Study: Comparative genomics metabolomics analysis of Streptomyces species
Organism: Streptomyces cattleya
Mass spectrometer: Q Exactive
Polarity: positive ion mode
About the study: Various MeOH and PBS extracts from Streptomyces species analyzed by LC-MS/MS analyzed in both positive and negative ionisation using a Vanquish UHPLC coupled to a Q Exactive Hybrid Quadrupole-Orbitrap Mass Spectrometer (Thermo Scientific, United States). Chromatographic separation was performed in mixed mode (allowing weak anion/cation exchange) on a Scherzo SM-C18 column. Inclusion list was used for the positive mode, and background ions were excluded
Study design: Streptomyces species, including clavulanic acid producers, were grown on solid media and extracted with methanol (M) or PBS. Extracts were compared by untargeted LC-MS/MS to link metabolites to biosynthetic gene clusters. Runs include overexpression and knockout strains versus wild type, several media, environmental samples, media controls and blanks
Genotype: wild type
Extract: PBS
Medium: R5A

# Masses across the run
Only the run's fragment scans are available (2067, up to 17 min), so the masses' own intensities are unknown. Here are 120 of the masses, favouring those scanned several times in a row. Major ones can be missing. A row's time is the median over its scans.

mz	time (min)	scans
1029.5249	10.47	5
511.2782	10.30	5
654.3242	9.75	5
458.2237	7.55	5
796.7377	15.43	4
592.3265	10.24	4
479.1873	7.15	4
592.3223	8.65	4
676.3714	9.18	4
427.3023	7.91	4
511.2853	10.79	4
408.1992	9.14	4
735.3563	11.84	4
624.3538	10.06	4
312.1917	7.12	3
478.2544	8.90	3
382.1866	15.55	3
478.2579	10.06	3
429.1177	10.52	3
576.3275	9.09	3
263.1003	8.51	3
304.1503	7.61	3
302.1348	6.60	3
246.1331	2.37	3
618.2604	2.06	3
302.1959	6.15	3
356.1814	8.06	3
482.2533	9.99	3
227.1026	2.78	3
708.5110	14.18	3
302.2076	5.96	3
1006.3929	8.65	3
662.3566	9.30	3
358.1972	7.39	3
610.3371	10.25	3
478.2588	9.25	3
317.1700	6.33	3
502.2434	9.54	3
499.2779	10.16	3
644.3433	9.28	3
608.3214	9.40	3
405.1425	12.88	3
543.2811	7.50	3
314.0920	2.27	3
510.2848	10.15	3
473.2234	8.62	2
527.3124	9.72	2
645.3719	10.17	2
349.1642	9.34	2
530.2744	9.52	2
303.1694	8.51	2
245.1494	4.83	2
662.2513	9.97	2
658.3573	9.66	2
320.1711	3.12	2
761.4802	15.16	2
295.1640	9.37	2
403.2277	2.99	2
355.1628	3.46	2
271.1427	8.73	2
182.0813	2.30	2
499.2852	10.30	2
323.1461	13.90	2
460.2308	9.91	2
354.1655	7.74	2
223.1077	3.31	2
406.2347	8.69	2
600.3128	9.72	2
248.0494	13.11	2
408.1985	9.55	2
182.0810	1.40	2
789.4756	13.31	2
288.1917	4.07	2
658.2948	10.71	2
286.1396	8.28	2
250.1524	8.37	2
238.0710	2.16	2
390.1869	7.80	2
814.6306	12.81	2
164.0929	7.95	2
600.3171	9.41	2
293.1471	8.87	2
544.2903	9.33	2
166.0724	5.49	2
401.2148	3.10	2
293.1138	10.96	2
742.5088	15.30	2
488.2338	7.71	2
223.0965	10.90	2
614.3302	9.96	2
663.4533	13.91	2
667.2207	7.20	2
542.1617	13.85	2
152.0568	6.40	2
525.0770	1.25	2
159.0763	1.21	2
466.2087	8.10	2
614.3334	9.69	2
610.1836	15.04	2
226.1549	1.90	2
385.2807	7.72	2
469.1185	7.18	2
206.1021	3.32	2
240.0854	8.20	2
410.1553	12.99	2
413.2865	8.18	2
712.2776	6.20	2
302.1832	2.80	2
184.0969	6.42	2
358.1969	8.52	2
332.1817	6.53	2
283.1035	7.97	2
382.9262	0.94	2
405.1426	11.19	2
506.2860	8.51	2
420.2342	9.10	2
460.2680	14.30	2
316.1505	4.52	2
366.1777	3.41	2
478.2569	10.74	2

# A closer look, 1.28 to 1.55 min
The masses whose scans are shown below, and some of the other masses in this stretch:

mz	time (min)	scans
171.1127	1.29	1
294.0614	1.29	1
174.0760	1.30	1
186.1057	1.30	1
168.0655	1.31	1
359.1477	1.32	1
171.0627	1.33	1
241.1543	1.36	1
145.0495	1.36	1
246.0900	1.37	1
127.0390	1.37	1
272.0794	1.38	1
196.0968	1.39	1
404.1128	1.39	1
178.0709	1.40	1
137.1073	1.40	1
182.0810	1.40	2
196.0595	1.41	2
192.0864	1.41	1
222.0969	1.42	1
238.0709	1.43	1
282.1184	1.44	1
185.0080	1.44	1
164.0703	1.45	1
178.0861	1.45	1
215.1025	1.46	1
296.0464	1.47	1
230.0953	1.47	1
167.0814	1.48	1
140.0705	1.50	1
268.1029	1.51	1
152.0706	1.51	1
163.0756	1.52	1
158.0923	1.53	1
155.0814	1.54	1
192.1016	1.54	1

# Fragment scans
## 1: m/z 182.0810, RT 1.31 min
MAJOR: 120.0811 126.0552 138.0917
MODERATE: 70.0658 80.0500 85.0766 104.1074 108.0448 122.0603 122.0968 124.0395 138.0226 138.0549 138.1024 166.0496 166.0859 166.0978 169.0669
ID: Likely formula C9H11NO3 ([M+H]+, ion C9H12NO3+).
Fragment ions: 166.0496 C8H8NO3+; 138.0917 C8H12NO+; 138.0549 C7H8NO2+; 126.0552 C6H8NO2+; 124.0395 C6H6NO2+; 122.0603 C7H8NO+; 120.0811 C8H10N+; 108.0448 C6H6NO+; 80.0500 C5H6N+; 70.0658 C4H8N+

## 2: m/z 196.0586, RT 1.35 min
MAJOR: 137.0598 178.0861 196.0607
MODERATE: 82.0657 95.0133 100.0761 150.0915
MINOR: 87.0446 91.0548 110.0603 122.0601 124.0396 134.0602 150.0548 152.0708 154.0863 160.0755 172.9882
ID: Low-mass fragments fit 150.0548 C8H8NO2+, 124.0396 C6H6NO2+, 122.0601 C7H8NO+, 110.0603 C6H8NO+, 100.0761 C5H10NO+, 87.0446 C4H7O2+, 82.0657 C5H8N+.

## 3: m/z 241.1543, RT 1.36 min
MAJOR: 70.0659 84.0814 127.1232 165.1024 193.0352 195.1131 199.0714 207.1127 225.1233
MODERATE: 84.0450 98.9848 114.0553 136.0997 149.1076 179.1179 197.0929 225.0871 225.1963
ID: Ion formula probably C12H21N2O3+.
Fragment ions: 225.1233 C11H17N2O3+; 207.1127 C11H15N2O2+; 197.0929 C9H13N2O3+; 195.1131 C10H15N2O2+; 179.1179 C10H15N2O+; 165.1024 C9H13N2O+; 149.1076 C9H13N2+; 136.0997 C8H12N2+•; 127.1232 C7H15N2+; 114.0553 C5H8NO2+; 84.0814 C5H10N+; 84.0450 C4H6NO+; 70.0659 C4H8N+

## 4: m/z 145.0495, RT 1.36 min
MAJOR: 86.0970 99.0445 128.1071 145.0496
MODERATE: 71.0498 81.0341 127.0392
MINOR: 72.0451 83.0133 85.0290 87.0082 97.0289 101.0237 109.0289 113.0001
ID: Mass differences fit H2O to 127.0392, CH2O2 to 99.0445, CH2O2 + H2O to 81.0341, C2H2O3 to 71.0498. Low-mass fragments fit 127.0392 C6H7O3+, 99.0445 C5H7O2+, 87.0082 C3H3O3+, 85.0290 C4H5O2+, 83.0133 C4H3O2+, 81.0341 C5H5O+, 71.0498 C4H7O+.

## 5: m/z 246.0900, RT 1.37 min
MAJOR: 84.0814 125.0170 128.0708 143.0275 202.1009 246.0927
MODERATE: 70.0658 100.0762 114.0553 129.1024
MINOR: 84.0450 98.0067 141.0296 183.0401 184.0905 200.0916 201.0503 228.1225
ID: Mass differences fit CO2 to 202.1009. Candidate ion formulas, none certain: C9H16N3O3S+, score 0.63. Top candidate: [M+H]+ of C9H15N3O3S. Assuming C9H16N3O3S+: assigned ions: 202.1009 C8H16N3OS+, 184.0905 C8H14N3S+, 143.0275 C5H7N2OS+, 141.0296 C5H5N2O3+, 129.1024 C6H13N2O+, 128.0708 C6H10NO2+, 125.0170 C5H5N2S+, 114.0553 C5H8NO2+, 100.0762 C5H10NO+, 98.0067 C4H4NS+, 84.0814 C5H10N+, 84.0450 C4H6NO+, 70.0658 C4H8N+.

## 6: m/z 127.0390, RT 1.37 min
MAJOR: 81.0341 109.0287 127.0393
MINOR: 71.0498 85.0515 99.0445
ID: The ion is C6H7O3+.
Fragment ions: 127.0393 precursor; 109.0287 C6H5O2+; 99.0445 C5H7O2+; 81.0341 C5H5O+; 71.0498 C4H7O+

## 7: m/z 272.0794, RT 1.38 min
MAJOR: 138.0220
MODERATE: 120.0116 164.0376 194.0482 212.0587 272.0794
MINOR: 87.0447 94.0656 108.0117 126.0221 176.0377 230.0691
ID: Likely formula C8H17NO7S ([M+H]+, ion C8H18NO7S+). Likely class: Organic sulfonic acids and derivatives.
Fragment ions: 272.0794 precursor; 212.0587 C6H14NO5S+; 194.0482 C6H12NO4S+; 176.0377 C6H10NO3S+; 164.0376 C5H10NO3S+; 138.0220 C3H8NO3S+; 126.0221 C2H8NO3S+; 120.0116 C3H6NO2S+; 108.0117 C2H6NO2S+

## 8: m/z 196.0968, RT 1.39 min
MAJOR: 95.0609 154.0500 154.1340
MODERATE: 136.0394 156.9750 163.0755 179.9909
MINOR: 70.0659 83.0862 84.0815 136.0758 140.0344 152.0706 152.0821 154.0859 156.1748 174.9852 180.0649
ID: Likely formula C10H13NO3 ([M+H]+, ion C10H14NO3+). Some main peaks are unassigned, so the spectrum may be mixed.

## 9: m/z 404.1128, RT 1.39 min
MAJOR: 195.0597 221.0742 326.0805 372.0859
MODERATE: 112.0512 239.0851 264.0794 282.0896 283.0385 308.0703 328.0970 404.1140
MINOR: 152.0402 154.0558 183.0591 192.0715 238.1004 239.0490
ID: Unassigned.

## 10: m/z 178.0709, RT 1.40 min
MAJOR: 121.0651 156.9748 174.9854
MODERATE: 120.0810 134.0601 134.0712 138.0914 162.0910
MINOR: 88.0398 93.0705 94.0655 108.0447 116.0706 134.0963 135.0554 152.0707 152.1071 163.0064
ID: The ion is C6H12NO5+. This scan alone may not settle the call. Some main peaks are unassigned, so the spectrum may be mixed.

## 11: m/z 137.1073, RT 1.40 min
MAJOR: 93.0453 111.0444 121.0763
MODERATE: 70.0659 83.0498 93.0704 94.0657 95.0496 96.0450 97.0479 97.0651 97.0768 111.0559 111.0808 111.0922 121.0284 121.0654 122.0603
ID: Ion formula probably C8H13N2+.
Fragment ions: 121.0763 C7H9N2+; 111.0922 C6H11N2+; 97.0768 C5H9N2+; 94.0657 C6H8N+; 93.0704 C7H9+; 93.0453 C5H5N2+; 70.0659 C4H8N+

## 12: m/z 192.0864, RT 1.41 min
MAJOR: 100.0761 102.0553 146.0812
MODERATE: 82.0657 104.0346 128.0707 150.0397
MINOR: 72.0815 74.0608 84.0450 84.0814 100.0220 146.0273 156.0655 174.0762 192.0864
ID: Likely formula C7H13NO5 ([M+H]+, ion C7H14NO5+).
Fragment ions: 192.0864 precursor; 174.0762 C7H12NO4+; 156.0655 C7H10NO3+; 150.0397 C4H8NO5+; 146.0812 C6H12NO3+; 128.0707 C6H10NO2+; 104.0346 C3H6NO3+; 102.0553 C4H8NO2+; 100.0761 C5H10NO+; 82.0657 C5H8N+; 74.0608 C3H8NO+
Possible structures for C7H13NO5 [M+H]+ (probability): CC(NC(C(=O)O)C(C)O)C(=O)O 0.20; none of these 0.80

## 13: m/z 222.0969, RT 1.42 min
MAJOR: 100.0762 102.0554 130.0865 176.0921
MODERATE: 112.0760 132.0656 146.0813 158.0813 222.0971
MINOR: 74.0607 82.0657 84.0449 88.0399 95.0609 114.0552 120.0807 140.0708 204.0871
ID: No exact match. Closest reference: a known compound, CCC(NC(C(=O)O)C(C)O)C(=O)O ([M+H]+ 206.1023), shifted by +15.9949 (+O). Formula C8H15NO6, [M+H]+. Likely change: an extra oxygen (hydroxylated or oxidized form). Treat the relationship as a lead only.
Fragment ions: 222.0971 precursor; 204.0871 C8H14NO5+; 176.0921 C7H14NO4+; 158.0813 C7H12NO3+; 132.0656 C5H10NO3+; 130.0865 C6H12NO2+; 114.0552 C5H8NO2+; 112.0760 C6H10NO+; 102.0554 C4H8NO2+; 74.0607 C3H8NO+

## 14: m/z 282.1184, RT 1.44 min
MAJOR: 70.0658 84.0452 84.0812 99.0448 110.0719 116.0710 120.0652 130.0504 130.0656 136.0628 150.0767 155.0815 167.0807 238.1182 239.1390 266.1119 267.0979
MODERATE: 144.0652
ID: Mass differences fit C5H8O4 to 150.0767, C6H10O5 to 120.0652. Low-mass fragments fit 155.0815 C7H11N2O2+, 150.0767 C5H12NO4+, 130.0504 C5H8NO3+, 120.0652 C4H10NO3+, 116.0710 C5H10NO2+, 110.0719 C5H8N3+, 99.0448 C5H7O2+, 84.0812 C5H10N+, 70.0658 C4H8N+. Commonly read as 110.0719 (histidine immonium), 84.0812 (lysine or pipecolate immonium), 70.0658 (proline immonium), though other structures fit.

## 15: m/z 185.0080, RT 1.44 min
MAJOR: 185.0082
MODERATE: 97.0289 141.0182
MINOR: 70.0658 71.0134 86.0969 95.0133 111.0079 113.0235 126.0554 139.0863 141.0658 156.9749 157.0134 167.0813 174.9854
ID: The ion is C7H5O6+. Likely class: Pyrans.
Fragment ions: 185.0082 precursor; 157.0134 C6H5O5+; 141.0182 C6H5O4+; 111.0079 C5H3O3+; 97.0289 C5H5O2+; 95.0133 C5H3O2+; 71.0134 C3H3O2+

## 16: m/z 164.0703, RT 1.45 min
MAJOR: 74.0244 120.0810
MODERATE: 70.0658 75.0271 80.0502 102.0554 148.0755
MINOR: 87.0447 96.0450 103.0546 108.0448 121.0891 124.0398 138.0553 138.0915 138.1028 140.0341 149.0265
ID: Ion formula probably C9H10NO2+.
Fragment ions: 138.0553 C7H8NO2+; 124.0398 C6H6NO2+; 120.0810 C8H10N+; 108.0448 C6H6NO+; 103.0546 C8H7+; 96.0450 C5H6NO+; 87.0447 C4H7O2+; 80.0502 C5H6N+; 74.0244 C2H4NO2+

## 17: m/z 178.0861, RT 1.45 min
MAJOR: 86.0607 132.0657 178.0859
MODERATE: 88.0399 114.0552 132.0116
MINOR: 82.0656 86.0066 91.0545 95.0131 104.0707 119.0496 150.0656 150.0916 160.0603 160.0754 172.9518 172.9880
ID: Ion formula probably C10H12NO2+.

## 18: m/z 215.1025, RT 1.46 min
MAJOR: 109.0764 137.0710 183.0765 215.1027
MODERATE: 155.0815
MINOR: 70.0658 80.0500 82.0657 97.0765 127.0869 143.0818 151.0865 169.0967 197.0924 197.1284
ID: Likely formula C9H14N2O4 ([M+H]+, ion C9H15N2O4+).
Fragment ions: 215.1027 precursor; 183.0765 C8H11N2O3+; 169.0967 C8H13N2O2+; 155.0815 C7H11N2O2+; 137.0710 C7H9N2O+; 109.0764 C6H9N2+; 97.0765 C5H9N2+; 82.0657 C5H8N+

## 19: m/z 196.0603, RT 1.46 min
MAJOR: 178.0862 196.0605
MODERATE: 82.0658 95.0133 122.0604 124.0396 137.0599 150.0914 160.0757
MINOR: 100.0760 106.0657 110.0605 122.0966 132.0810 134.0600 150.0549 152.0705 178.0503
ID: The ion is C9H10NO4+.
Fragment ions: 196.0605 precursor; 178.0503 C9H8NO3+; 152.0705 C8H10NO2+; 150.0549 C8H8NO2+; 137.0599 C8H9O2+; 134.0600 C8H8NO+; 124.0396 C6H6NO2+; 122.0604 C7H8NO+; 110.0605 C6H8NO+; 106.0657 C7H8N+; 95.0133 C5H3O2+; 82.0658 C5H8N+

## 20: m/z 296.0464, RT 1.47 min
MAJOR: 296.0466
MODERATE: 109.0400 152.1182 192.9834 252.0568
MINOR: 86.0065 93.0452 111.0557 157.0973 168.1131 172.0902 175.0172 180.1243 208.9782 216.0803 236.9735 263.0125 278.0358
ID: Mass differences fit H2O to 278.0358, CO2 to 252.0568. Low-mass fragments fit 111.0557 C5H7N2O+, 109.0400 C5H5N2O+, 93.0452 C5H5N2+.

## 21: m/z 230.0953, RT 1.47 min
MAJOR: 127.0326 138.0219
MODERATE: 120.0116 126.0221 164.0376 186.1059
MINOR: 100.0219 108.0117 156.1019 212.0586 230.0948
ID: Ion formula probably C9H16N3O2S+. This scan alone may not settle the call.

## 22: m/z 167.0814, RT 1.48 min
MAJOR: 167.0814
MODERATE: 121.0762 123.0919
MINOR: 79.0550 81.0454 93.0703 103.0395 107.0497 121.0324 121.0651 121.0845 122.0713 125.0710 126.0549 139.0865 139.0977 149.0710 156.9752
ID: The ion is C8H11N2O2+.
Fragment ions: 167.0814 precursor; 149.0710 C8H9N2O+; 139.0865 C7H11N2O+; 126.0549 C6H8NO2+; 125.0710 C6H9N2O+; 123.0919 C7H11N2+; 121.0762 C7H9N2+; 107.0497 C7H7O+; 93.0703 C7H9+; 81.0454 C4H5N2+; 79.0550 C6H7+

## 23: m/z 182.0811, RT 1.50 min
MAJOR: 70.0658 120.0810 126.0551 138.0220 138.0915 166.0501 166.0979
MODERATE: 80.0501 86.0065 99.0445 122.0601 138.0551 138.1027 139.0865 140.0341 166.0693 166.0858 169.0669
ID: Likely formula C9H11NO3 ([M+H]+, ion C9H12NO3+).
Fragment ions: 166.0501 C8H8NO3+; 140.0341 C6H6NO3+; 138.0915 C8H12NO+; 138.0551 C7H8NO2+; 126.0551 C6H8NO2+; 122.0601 C7H8NO+; 120.0810 C8H10N+; 99.0445 C5H7O2+; 80.0501 C5H6N+; 70.0658 C4H8N+

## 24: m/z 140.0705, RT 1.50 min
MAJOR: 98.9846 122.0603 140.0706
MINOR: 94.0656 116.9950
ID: Likely formula C7H9NO2 ([M+H]+, ion C7H10NO2+).
Fragment ions: 140.0706 precursor; 122.0603 C7H8NO+; 94.0656 C6H8N+

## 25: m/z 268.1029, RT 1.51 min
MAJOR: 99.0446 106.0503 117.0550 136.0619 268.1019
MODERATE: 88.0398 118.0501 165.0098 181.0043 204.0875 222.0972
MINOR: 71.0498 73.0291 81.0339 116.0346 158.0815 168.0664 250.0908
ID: Likely formula C9H17NO8 ([M+H]+, ion C9H18NO8+). Likely class: Carboxylic acids and derivatives.
Fragment ions: 268.1019 precursor; 222.0972 C8H16NO6+; 204.0875 C8H14NO5+; 168.0664 C8H10NO3+; 158.0815 C7H12NO3+; 118.0501 C4H8NO3+; 117.0550 C5H9O3+; 116.0346 C4H6NO3+; 106.0503 C3H8NO3+; 99.0446 C5H7O2+; 88.0398 C3H6NO2+; 81.0339 C5H5O+; 73.0291 C3H5O2+; 71.0498 C4H7O+

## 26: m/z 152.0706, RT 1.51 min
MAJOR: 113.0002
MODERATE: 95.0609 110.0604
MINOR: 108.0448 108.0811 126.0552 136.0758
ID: Likely formula C8H9NO2 ([M+H]+, ion C8H10NO2+). Some main peaks are unassigned, so the spectrum may be mixed.

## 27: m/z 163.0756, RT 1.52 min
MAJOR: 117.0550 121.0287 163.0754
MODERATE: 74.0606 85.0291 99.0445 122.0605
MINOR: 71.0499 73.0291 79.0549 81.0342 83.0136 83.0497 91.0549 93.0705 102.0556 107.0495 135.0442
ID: The ion is C10H11O2+.
Fragment ions: 163.0754 precursor; 135.0442 C8H7O2+; 121.0287 C7H5O2+; 107.0495 C7H7O+; 99.0445 C5H7O2+; 93.0705 C7H9+; 91.0549 C7H7+; 85.0291 C4H5O2+; 83.0497 C5H7O+; 83.0136 C4H3O2+; 81.0342 C5H5O+; 79.0549 C6H7+; 73.0291 C3H5O2+; 71.0499 C4H7O+
Possible structures for C10H12O3 [M+H-H2O]+ (probability): Propylparaben, CCCOC(=O)c1ccc(O)cc1 0.10; none of these 0.90

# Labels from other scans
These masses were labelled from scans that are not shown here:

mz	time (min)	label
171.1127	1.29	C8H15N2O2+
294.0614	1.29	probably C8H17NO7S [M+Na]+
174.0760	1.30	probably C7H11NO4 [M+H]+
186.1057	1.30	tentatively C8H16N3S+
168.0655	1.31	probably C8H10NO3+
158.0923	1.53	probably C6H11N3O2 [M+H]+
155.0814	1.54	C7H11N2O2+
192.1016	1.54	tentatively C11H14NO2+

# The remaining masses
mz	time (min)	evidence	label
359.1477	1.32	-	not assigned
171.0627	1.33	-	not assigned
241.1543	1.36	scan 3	tentatively C12H21N2O3+
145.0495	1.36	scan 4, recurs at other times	not assigned (perhaps background, or a peak's tail)
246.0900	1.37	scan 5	not assigned
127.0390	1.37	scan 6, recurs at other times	C6H7O3+ (perhaps background, or a peak's tail)
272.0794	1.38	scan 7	probably C8H17NO7S [M+H]+
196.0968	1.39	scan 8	probably C10H13NO3 [M+H]+ (the spectrum may be mixed)
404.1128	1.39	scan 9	not assigned
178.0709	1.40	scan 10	probably C6H12NO5+ (the spectrum may be mixed)
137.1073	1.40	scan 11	tentatively C8H13N2+
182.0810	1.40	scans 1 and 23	probably C9H11NO3 [M+H]+
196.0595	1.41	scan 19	C9H10NO4+
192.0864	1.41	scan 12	probably C7H13NO5 [M+H]+
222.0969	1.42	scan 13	probably C8H15NO6 [M+H]+
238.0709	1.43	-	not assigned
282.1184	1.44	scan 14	not assigned
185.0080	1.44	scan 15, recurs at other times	C7H5O6+ (perhaps background, or a peak's tail)
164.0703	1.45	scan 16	tentatively C9H10NO2+
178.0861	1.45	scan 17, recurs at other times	tentatively C10H12NO2+ (perhaps background, or a peak's tail)
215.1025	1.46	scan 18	probably C9H14N2O4 [M+H]+
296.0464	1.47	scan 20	not assigned
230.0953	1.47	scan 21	tentatively C9H16N3O2S+
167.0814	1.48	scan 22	C8H11N2O2+
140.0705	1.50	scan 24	probably C7H9NO2 [M+H]+
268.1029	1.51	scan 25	probably C9H17NO8 [M+H]+
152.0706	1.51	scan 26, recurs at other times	probably C8H9NO2 [M+H]+ (the spectrum may be mixed) (perhaps background, or a peak's tail)
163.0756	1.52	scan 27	C10H11O2+